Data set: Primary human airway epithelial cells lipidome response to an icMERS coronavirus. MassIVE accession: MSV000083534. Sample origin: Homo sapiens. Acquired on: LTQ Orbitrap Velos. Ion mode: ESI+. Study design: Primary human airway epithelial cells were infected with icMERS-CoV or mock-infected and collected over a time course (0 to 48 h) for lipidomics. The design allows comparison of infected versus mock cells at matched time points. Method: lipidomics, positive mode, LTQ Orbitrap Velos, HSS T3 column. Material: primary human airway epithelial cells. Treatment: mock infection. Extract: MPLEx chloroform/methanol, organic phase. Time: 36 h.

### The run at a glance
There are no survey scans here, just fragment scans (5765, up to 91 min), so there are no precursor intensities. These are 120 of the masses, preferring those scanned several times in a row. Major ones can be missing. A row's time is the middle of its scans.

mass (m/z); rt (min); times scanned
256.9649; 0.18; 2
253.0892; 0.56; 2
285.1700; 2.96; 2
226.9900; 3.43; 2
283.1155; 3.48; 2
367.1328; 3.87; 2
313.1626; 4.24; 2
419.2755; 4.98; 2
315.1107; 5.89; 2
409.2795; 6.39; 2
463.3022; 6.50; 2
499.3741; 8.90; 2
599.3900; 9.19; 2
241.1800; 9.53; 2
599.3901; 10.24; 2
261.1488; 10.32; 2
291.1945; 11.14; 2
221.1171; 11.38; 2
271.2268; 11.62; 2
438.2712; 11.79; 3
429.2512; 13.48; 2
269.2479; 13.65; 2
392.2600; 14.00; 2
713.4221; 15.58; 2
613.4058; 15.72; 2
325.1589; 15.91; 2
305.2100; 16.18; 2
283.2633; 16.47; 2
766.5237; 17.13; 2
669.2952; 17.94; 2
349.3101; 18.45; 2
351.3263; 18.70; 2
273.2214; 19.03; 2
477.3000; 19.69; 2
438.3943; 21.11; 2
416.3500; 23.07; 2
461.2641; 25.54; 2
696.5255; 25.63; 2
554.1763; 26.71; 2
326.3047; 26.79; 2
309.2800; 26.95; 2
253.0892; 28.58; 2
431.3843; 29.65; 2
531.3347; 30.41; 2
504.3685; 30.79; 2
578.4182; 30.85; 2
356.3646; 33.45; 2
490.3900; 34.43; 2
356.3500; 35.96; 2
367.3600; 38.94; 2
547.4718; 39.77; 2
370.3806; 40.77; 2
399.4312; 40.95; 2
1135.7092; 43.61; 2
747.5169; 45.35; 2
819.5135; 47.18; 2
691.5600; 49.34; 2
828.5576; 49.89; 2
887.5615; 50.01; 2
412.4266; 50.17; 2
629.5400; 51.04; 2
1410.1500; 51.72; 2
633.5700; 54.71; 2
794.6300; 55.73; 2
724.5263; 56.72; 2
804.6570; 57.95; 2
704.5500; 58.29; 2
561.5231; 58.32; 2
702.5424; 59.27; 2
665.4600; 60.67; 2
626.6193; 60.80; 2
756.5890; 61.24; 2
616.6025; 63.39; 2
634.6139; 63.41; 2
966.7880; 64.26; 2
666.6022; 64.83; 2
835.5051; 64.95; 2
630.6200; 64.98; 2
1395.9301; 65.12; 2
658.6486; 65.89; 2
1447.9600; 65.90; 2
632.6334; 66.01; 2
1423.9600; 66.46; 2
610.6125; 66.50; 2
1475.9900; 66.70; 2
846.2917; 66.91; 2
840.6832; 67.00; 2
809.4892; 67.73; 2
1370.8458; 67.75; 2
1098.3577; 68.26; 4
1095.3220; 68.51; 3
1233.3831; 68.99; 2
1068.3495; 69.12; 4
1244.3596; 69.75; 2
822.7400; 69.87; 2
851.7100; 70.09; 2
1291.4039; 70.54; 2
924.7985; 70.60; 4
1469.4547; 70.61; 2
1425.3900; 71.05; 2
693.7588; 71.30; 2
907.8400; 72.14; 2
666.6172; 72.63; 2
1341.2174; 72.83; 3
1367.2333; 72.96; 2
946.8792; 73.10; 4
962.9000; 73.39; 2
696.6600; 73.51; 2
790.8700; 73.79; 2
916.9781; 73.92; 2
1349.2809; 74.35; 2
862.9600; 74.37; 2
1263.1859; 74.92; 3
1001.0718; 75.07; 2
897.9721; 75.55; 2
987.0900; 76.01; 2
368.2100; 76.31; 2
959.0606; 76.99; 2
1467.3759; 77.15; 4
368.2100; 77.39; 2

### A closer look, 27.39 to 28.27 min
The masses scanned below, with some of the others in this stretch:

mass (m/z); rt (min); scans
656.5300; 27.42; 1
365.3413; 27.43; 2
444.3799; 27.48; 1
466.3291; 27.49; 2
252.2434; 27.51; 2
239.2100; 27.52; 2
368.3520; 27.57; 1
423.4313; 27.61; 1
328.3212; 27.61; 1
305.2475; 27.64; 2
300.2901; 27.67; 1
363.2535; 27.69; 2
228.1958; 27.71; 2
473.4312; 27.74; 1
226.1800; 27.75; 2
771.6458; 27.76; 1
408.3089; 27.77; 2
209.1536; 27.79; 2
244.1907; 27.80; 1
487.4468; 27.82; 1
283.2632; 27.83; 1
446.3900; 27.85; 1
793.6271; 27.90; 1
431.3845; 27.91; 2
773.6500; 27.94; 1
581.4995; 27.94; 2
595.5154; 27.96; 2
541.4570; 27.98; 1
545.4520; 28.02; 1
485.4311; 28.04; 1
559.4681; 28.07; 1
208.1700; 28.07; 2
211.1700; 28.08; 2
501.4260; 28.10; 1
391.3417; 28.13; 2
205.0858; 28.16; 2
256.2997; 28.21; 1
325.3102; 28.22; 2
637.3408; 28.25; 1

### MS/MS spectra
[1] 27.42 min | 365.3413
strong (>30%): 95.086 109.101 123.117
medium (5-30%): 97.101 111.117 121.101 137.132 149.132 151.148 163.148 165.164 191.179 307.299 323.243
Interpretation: C24H45O2+; most likely C24H44O2 as [M+H]+. No structure assigned.
Peak formulas, by exact mass: 307.299 = C21H39O+ (loss of C3H6O) | 191.179 = C14H23+ | 165.164 = C12H21+ | 163.148 = C12H19+ | 151.148 = C11H19+ | 149.132 = C11H17+ | 137.132 = C10H17+ | 123.117 = C9H15+ | 121.101 = C9H13+ | 111.117 = C8H15+ | 109.101 = C8H13+ | 97.101 = C7H13+ | 95.086 = C7H11+

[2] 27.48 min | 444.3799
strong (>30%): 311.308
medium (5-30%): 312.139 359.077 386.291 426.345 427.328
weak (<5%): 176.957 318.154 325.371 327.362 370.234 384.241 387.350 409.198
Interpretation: Ranked ion formulas (unconfirmed): C24H50N3O4+, score 0.14. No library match.

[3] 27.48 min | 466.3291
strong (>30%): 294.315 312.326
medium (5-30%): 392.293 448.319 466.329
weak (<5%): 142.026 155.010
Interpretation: C23H49NO6P+; most likely C23H48NO6P as [M+H]+. No structure assigned.
Peak formulas, by exact mass: 466.329 = C23H49NO6P+ precursor | 448.319 = C23H47NO5P+ (loss of H2O) | 392.293 = C20H43NO4P+ (loss of C3H6O2) | 312.326 = C20H42NO+ | 294.315 = C20H40N+

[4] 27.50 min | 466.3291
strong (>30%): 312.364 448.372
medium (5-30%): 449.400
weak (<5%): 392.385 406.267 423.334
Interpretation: Best ion formula, uncertain: C23H49NO6P+. Some main peaks are unassigned, so the spectrum may be mixed.

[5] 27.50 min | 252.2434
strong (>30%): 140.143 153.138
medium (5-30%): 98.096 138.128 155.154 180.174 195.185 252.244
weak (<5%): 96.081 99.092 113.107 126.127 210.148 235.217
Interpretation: C15H30N3+; most likely C15H29N3 as [M+H]+. No structure assigned.
Peak formulas, by exact mass: 252.244 = C15H30N3+ precursor | 195.185 = C12H23N2+ (loss of C3H7N) | 180.174 = C12H22N+ (loss of C3H8N2) | 155.154 = C9H19N2+ (loss of C6H11N) | 153.138 = C9H17N2+ (loss of C6H13N) | 140.143 = C9H18N+ | 138.128 = C9H16N+ | 98.096 = C6H12N+

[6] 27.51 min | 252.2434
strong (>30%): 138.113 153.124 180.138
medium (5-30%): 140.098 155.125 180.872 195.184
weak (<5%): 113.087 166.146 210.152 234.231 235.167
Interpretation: Composition C15H30N3+; not identified further. A better scan would help confirm this. Some main peaks are unassigned, so the spectrum may be mixed.

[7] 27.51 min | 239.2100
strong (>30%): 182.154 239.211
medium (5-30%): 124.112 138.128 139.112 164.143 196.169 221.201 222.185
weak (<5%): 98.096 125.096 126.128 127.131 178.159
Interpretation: Composition C14H27N2O+; not identified further.
Peak formulas, by exact mass: 239.211 = C14H27N2O+ precursor | 222.185 = C14H24NO+ (loss of NH3) | 221.201 = C14H25N2+ (loss of H2O) | 196.169 = C12H22NO+ (loss of C2H5N) | 182.154 = C11H20NO+ (loss of C3H7N) | 178.159 = C12H20N+ (loss of C2H7NO) | 164.143 = C11H18N+ (loss of C3H9NO) | 139.112 = C9H15O+ | 138.128 = C9H16N+ | 126.128 = C8H16N+ | 125.096 = C8H13O+ | 124.112 = C8H14N+ | 98.096 = C6H12N+

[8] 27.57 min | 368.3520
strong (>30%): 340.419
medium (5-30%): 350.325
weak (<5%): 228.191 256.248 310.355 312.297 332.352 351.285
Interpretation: Best ion formula, uncertain: C23H46NO2+. A better scan would help confirm this. Some main peaks are unassigned, so the spectrum may be mixed.

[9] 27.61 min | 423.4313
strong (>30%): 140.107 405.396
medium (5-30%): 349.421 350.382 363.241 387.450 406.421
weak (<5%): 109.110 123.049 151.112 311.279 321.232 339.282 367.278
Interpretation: Best ion formula, uncertain: C27H55N2O+.
Peak formulas, by exact mass: 140.107 = C8H14NO+

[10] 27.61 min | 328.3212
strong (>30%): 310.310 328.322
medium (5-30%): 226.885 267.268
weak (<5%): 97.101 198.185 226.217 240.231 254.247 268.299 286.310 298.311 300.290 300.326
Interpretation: Tentatively NAE 18:0, CCCCCCCCCCCCCCCCCC(=O)NCCO or a related isomer (C20H41NO2, [M+H]+).
Peak formulas, by exact mass: 328.322 = C20H42NO2+ precursor | 310.310 = C20H40NO+ (loss of H2O) | 300.290 = C18H38NO2+ (loss of C2H4) | 267.268 = C18H35O+ (loss of C2H7NO)
Possible structures for C20H41NO2 [M+H]+ (probability): 35% NAE 18:0, CCCCCCCCCCCCCCCCCC(=O)NCCO | 7% N-(hydroxymethyl)-N-methyloctadecanamide, CCCCCCCCCCCCCCCCCC(=O)N(C)CO | 58% none of these

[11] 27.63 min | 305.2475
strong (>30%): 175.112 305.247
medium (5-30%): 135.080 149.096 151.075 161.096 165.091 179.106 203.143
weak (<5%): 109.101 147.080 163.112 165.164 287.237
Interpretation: Composition C20H33O2+; not identified further.
Peak formulas, by exact mass: 305.247 = C20H33O2+ precursor | 287.237 = C20H31O+ (loss of H2O) | 203.143 = C14H19O+ | 179.106 = C11H15O2+ | 175.112 = C12H15O+ | 165.164 = C12H21+ | 165.091 = C10H13O2+ | 163.112 = C11H15O+ | 161.096 = C11H13O+ | 151.075 = C9H11O2+ | 149.096 = C10H13O+ | 147.080 = C10H11O+ | 135.080 = C9H11O+ | 109.101 = C8H13+

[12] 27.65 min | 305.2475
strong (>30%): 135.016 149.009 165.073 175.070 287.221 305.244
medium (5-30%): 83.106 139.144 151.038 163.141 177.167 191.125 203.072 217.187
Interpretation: Composition C20H33O2+; not identified further. A better scan would help confirm this. Some main peaks are unassigned, so the spectrum may be mixed.

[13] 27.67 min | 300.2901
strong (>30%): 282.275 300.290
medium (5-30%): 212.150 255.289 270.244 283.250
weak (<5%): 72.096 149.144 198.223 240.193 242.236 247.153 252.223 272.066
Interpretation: Composition C18H38NO2+; not identified further.

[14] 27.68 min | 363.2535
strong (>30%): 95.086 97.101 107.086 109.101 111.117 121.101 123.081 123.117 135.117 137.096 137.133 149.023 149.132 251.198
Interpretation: C22H35O4+; most likely C22H34O4 as [M+H]+. No structure assigned.
Peak formulas, by exact mass: 149.132 = C11H17+ | 149.023 = C8H5O3+ | 137.133 = C10H17+ | 137.096 = C9H13O+ | 135.117 = C10H15+ | 123.117 = C9H15+ | 123.081 = C8H11O+ | 121.101 = C9H13+ | 111.117 = C8H15+ | 109.101 = C8H13+ | 107.086 = C8H11+ | 97.101 = C7H13+ | 95.086 = C7H11+

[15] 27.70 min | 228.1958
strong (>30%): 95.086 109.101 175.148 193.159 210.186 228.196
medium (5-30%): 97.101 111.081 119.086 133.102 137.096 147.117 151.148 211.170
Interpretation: Composition C13H26NO2+; not identified further.
Peak formulas, by exact mass: 228.196 = C13H26NO2+ precursor | 211.170 = C13H23O2+ (loss of NH3) | 210.186 = C13H24NO+ (loss of H2O) | 193.159 = C13H21O+ (loss of H2O + NH3) | 175.148 = C13H19+ (loss of 2 H2O + NH3) | 151.148 = C11H19+ (loss of C2H7NO2) | 147.117 = C11H15+ | 133.102 = C10H13+ | 119.086 = C9H11+ | 111.081 = C7H11O+ | 109.101 = C8H13+ | 97.101 = C7H13+ | 95.086 = C7H11+

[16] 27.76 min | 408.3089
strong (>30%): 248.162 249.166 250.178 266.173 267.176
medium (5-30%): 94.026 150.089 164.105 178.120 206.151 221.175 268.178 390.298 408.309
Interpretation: Neutral losses: H2O to 390.298. No confident formula. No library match.

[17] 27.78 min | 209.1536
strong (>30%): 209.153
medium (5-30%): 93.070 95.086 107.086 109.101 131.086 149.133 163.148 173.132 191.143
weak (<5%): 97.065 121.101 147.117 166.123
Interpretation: Composition C13H21O2+; not identified further.
Peak formulas, by exact mass: 209.153 = C13H21O2+ precursor | 191.143 = C13H19O+ (loss of H2O) | 173.132 = C13H17+ (loss of 2 H2O) | 163.148 = C12H19+ (loss of CH2O2) | 149.133 = C11H17+ (loss of C2H4O2) | 147.117 = C11H15+ (loss of C2H6O2) | 131.086 = C10H11+ | 121.101 = C9H13+ (loss of C4H8O2) | 109.101 = C8H13+ | 107.086 = C8H11+ | 97.065 = C6H9O+ | 95.086 = C7H11+ | 93.070 = C7H9+

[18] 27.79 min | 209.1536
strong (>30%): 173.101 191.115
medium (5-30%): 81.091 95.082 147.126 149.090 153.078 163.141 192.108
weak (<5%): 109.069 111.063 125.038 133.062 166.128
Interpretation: Composition C13H21O2+; not identified further. A better scan would help confirm this. Some main peaks are unassigned, so the spectrum may be mixed.

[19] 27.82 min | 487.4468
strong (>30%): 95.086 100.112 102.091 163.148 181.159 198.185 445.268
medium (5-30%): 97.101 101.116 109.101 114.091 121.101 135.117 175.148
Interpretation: Small ions: 163.148 C12H19+, 135.117 C10H15+, 121.101 C9H13+, 109.101 C8H13+, 100.112 C6H14N+, 97.101 C7H13+, 95.086 C7H11+. No confident formula. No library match.

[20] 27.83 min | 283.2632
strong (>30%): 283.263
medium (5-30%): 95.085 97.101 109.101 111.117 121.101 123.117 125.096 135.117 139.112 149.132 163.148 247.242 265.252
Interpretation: C18H35O2+; most likely C18H34O2 as [M+H]+. No structure assigned.
Peak formulas, by exact mass: 283.263 = C18H35O2+ precursor | 265.252 = C18H33O+ (loss of H2O) | 247.242 = C18H31+ (loss of 2 H2O) | 149.132 = C11H17+ | 139.112 = C9H15O+ | 135.117 = C10H15+ | 125.096 = C8H13O+ | 123.117 = C9H15+ | 121.101 = C9H13+ | 111.117 = C8H15+ | 109.101 = C8H13+ | 97.101 = C7H13+ | 95.085 = C7H11+

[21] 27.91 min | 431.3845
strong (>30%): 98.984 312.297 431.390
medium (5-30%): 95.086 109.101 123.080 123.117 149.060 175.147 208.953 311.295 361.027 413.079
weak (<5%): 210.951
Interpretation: Small ions: 123.117 C9H15+, 109.101 C8H13+, 95.086 C7H11+. No confident formula. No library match.

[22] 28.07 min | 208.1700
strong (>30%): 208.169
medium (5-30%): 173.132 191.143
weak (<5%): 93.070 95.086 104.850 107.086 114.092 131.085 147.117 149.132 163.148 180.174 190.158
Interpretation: Composition C13H22NO+; not identified further.
Peak formulas, by exact mass: 208.169 = C13H22NO+ precursor | 191.143 = C13H19O+ (loss of NH3) | 190.158 = C13H20N+ (loss of H2O) | 180.174 = C12H22N+ (loss of CO) | 173.132 = C13H17+ (loss of H2O + NH3) | 163.148 = C12H19+ (loss of CH3NO) | 149.132 = C11H17+ (loss of C2H5NO) | 147.117 = C11H15+ (loss of C2H7NO) | 107.086 = C8H11+ | 95.086 = C7H11+ | 93.070 = C7H9+

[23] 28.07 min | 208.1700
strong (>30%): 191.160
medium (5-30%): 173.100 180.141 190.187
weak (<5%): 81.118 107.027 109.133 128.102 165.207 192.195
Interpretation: Composition C13H22NO+; not identified further. A better scan would help confirm this. Some main peaks are unassigned, so the spectrum may be mixed.

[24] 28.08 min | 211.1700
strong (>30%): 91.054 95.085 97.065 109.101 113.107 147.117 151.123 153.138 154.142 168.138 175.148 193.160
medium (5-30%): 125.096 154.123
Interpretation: Neutral losses: H2O to 193.160. Small ions: 109.101 C8H13+, 95.085 C7H11+. No confident formula. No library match.

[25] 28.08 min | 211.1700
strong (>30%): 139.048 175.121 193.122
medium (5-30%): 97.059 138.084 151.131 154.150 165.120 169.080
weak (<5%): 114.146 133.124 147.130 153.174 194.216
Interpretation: Composition C13H23O2+; not identified further. A better scan would help confirm this. Some main peaks are unassigned, so the spectrum may be mixed.

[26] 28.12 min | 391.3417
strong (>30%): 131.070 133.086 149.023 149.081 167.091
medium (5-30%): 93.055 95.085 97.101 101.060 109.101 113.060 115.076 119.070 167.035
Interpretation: C22H47O5+; most likely C22H46O5 as [M+H]+. No structure assigned.
Peak formulas, by exact mass: 167.091 = C6H15O5+ | 149.081 = C6H13O4+ | 131.070 = C6H11O3+ | 119.070 = C5H11O3+ | 115.076 = C6H11O2+ | 113.060 = C6H9O2+ | 109.101 = C8H13+ | 101.060 = C5H9O2+ | 97.101 = C7H13+ | 95.085 = C7H11+ | 93.055 = C3H9O3+
Possible structures for C22H46O5 [M+H]+ (probability): 26% CC(C)CCCC(C)CCCC(C)CCCOCC(O)COCC(O)CO | 14% 3-(3-hexadecoxy-2-hydroxypropoxy)propane-1,2-diol, CCCCCCCCCCCCCCCCOCC(O)COCC(O)CO | 60% none of these

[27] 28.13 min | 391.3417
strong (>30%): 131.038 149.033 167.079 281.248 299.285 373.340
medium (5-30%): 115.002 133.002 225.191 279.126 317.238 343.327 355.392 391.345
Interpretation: Composition C22H47O5+; not identified further. A better scan would help confirm this. Some main peaks are unassigned, so the spectrum may be mixed.

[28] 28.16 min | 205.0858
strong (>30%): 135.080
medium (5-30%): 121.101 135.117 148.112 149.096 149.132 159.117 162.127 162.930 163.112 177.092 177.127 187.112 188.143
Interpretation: Composition C12H13O3+; not identified further.
Peak formulas, by exact mass: 177.092 = C11H13O2+ (loss of CO) | 149.096 = C10H13O+ (loss of C2O2) | 135.080 = C9H11O+ (loss of C3H2O2) | 121.101 = C9H13+ (loss of C3O3)

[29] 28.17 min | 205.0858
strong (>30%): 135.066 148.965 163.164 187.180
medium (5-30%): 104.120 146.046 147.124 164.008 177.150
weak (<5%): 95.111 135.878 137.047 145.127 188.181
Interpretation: Composition C12H13O3+; not identified further. A better scan would help confirm this. Some main peaks are unassigned, so the spectrum may be mixed.

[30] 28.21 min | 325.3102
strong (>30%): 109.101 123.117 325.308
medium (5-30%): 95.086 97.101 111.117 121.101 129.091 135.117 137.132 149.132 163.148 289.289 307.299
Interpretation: C21H41O2+; most likely C21H40O2 as [M+H]+. No structure assigned.
Peak formulas, by exact mass: 325.308 = C21H41O2+ precursor | 307.299 = C21H39O+ (loss of H2O) | 289.289 = C21H37+ (loss of 2 H2O) | 163.148 = C12H19+ | 149.132 = C11H17+ | 137.132 = C10H17+ | 135.117 = C10H15+ | 129.091 = C7H13O2+ | 123.117 = C9H15+ | 121.101 = C9H13+ | 111.117 = C8H15+ | 109.101 = C8H13+ | 97.101 = C7H13+ | 95.086 = C7H11+

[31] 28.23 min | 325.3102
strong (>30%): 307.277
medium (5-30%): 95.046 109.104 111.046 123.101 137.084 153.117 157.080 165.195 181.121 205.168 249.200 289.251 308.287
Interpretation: Best ion formula, uncertain: C21H41O2+. A better scan would help confirm this. Some main peaks are unassigned, so the spectrum may be mixed.

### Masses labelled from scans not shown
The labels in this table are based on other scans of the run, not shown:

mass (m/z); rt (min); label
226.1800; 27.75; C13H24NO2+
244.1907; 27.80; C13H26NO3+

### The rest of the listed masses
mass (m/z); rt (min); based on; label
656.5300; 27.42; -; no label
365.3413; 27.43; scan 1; probably C24H44O2 [M+H]+
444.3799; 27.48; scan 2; no label
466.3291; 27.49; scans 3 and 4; probably C23H48NO6P [M+H]+
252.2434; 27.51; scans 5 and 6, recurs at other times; probably C15H29N3 [M+H]+ (perhaps background, or a peak's tail)
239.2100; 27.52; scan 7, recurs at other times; C14H27N2O+ (perhaps background, or a peak's tail)
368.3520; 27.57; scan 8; tentatively C23H46NO2+ (the spectrum may be mixed)
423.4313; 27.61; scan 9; tentatively C27H55N2O+
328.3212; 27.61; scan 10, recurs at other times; tentatively NAE 18:0 or an isomer, C20H41NO2 [M+H]+ (perhaps background, or a peak's tail)
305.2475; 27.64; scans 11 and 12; C20H33O2+
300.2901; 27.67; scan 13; probably C18H38NO2+
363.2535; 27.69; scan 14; probably C22H34O4 [M+H]+
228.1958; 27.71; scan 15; C13H26NO2+
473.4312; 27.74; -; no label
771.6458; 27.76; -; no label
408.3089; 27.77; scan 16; no label
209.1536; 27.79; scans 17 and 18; C13H21O2+
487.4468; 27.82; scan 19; no label
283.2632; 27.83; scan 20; probably C18H34O2 [M+H]+
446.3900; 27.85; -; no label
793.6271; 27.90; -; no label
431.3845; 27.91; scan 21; no label
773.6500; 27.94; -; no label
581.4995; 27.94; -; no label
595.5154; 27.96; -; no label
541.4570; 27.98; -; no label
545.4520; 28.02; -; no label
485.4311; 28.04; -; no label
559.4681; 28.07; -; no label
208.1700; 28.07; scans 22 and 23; C13H22NO+
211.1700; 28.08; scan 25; probably C13H23O2+ (the spectrum may be mixed)
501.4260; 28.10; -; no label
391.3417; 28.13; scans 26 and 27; probably C22H46O5 [M+H]+
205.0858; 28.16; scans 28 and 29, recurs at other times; C12H13O3+ (perhaps background, or a peak's tail)
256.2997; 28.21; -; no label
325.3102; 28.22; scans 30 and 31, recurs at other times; probably C21H40O2 [M+H]+ (perhaps background, or a peak's tail)
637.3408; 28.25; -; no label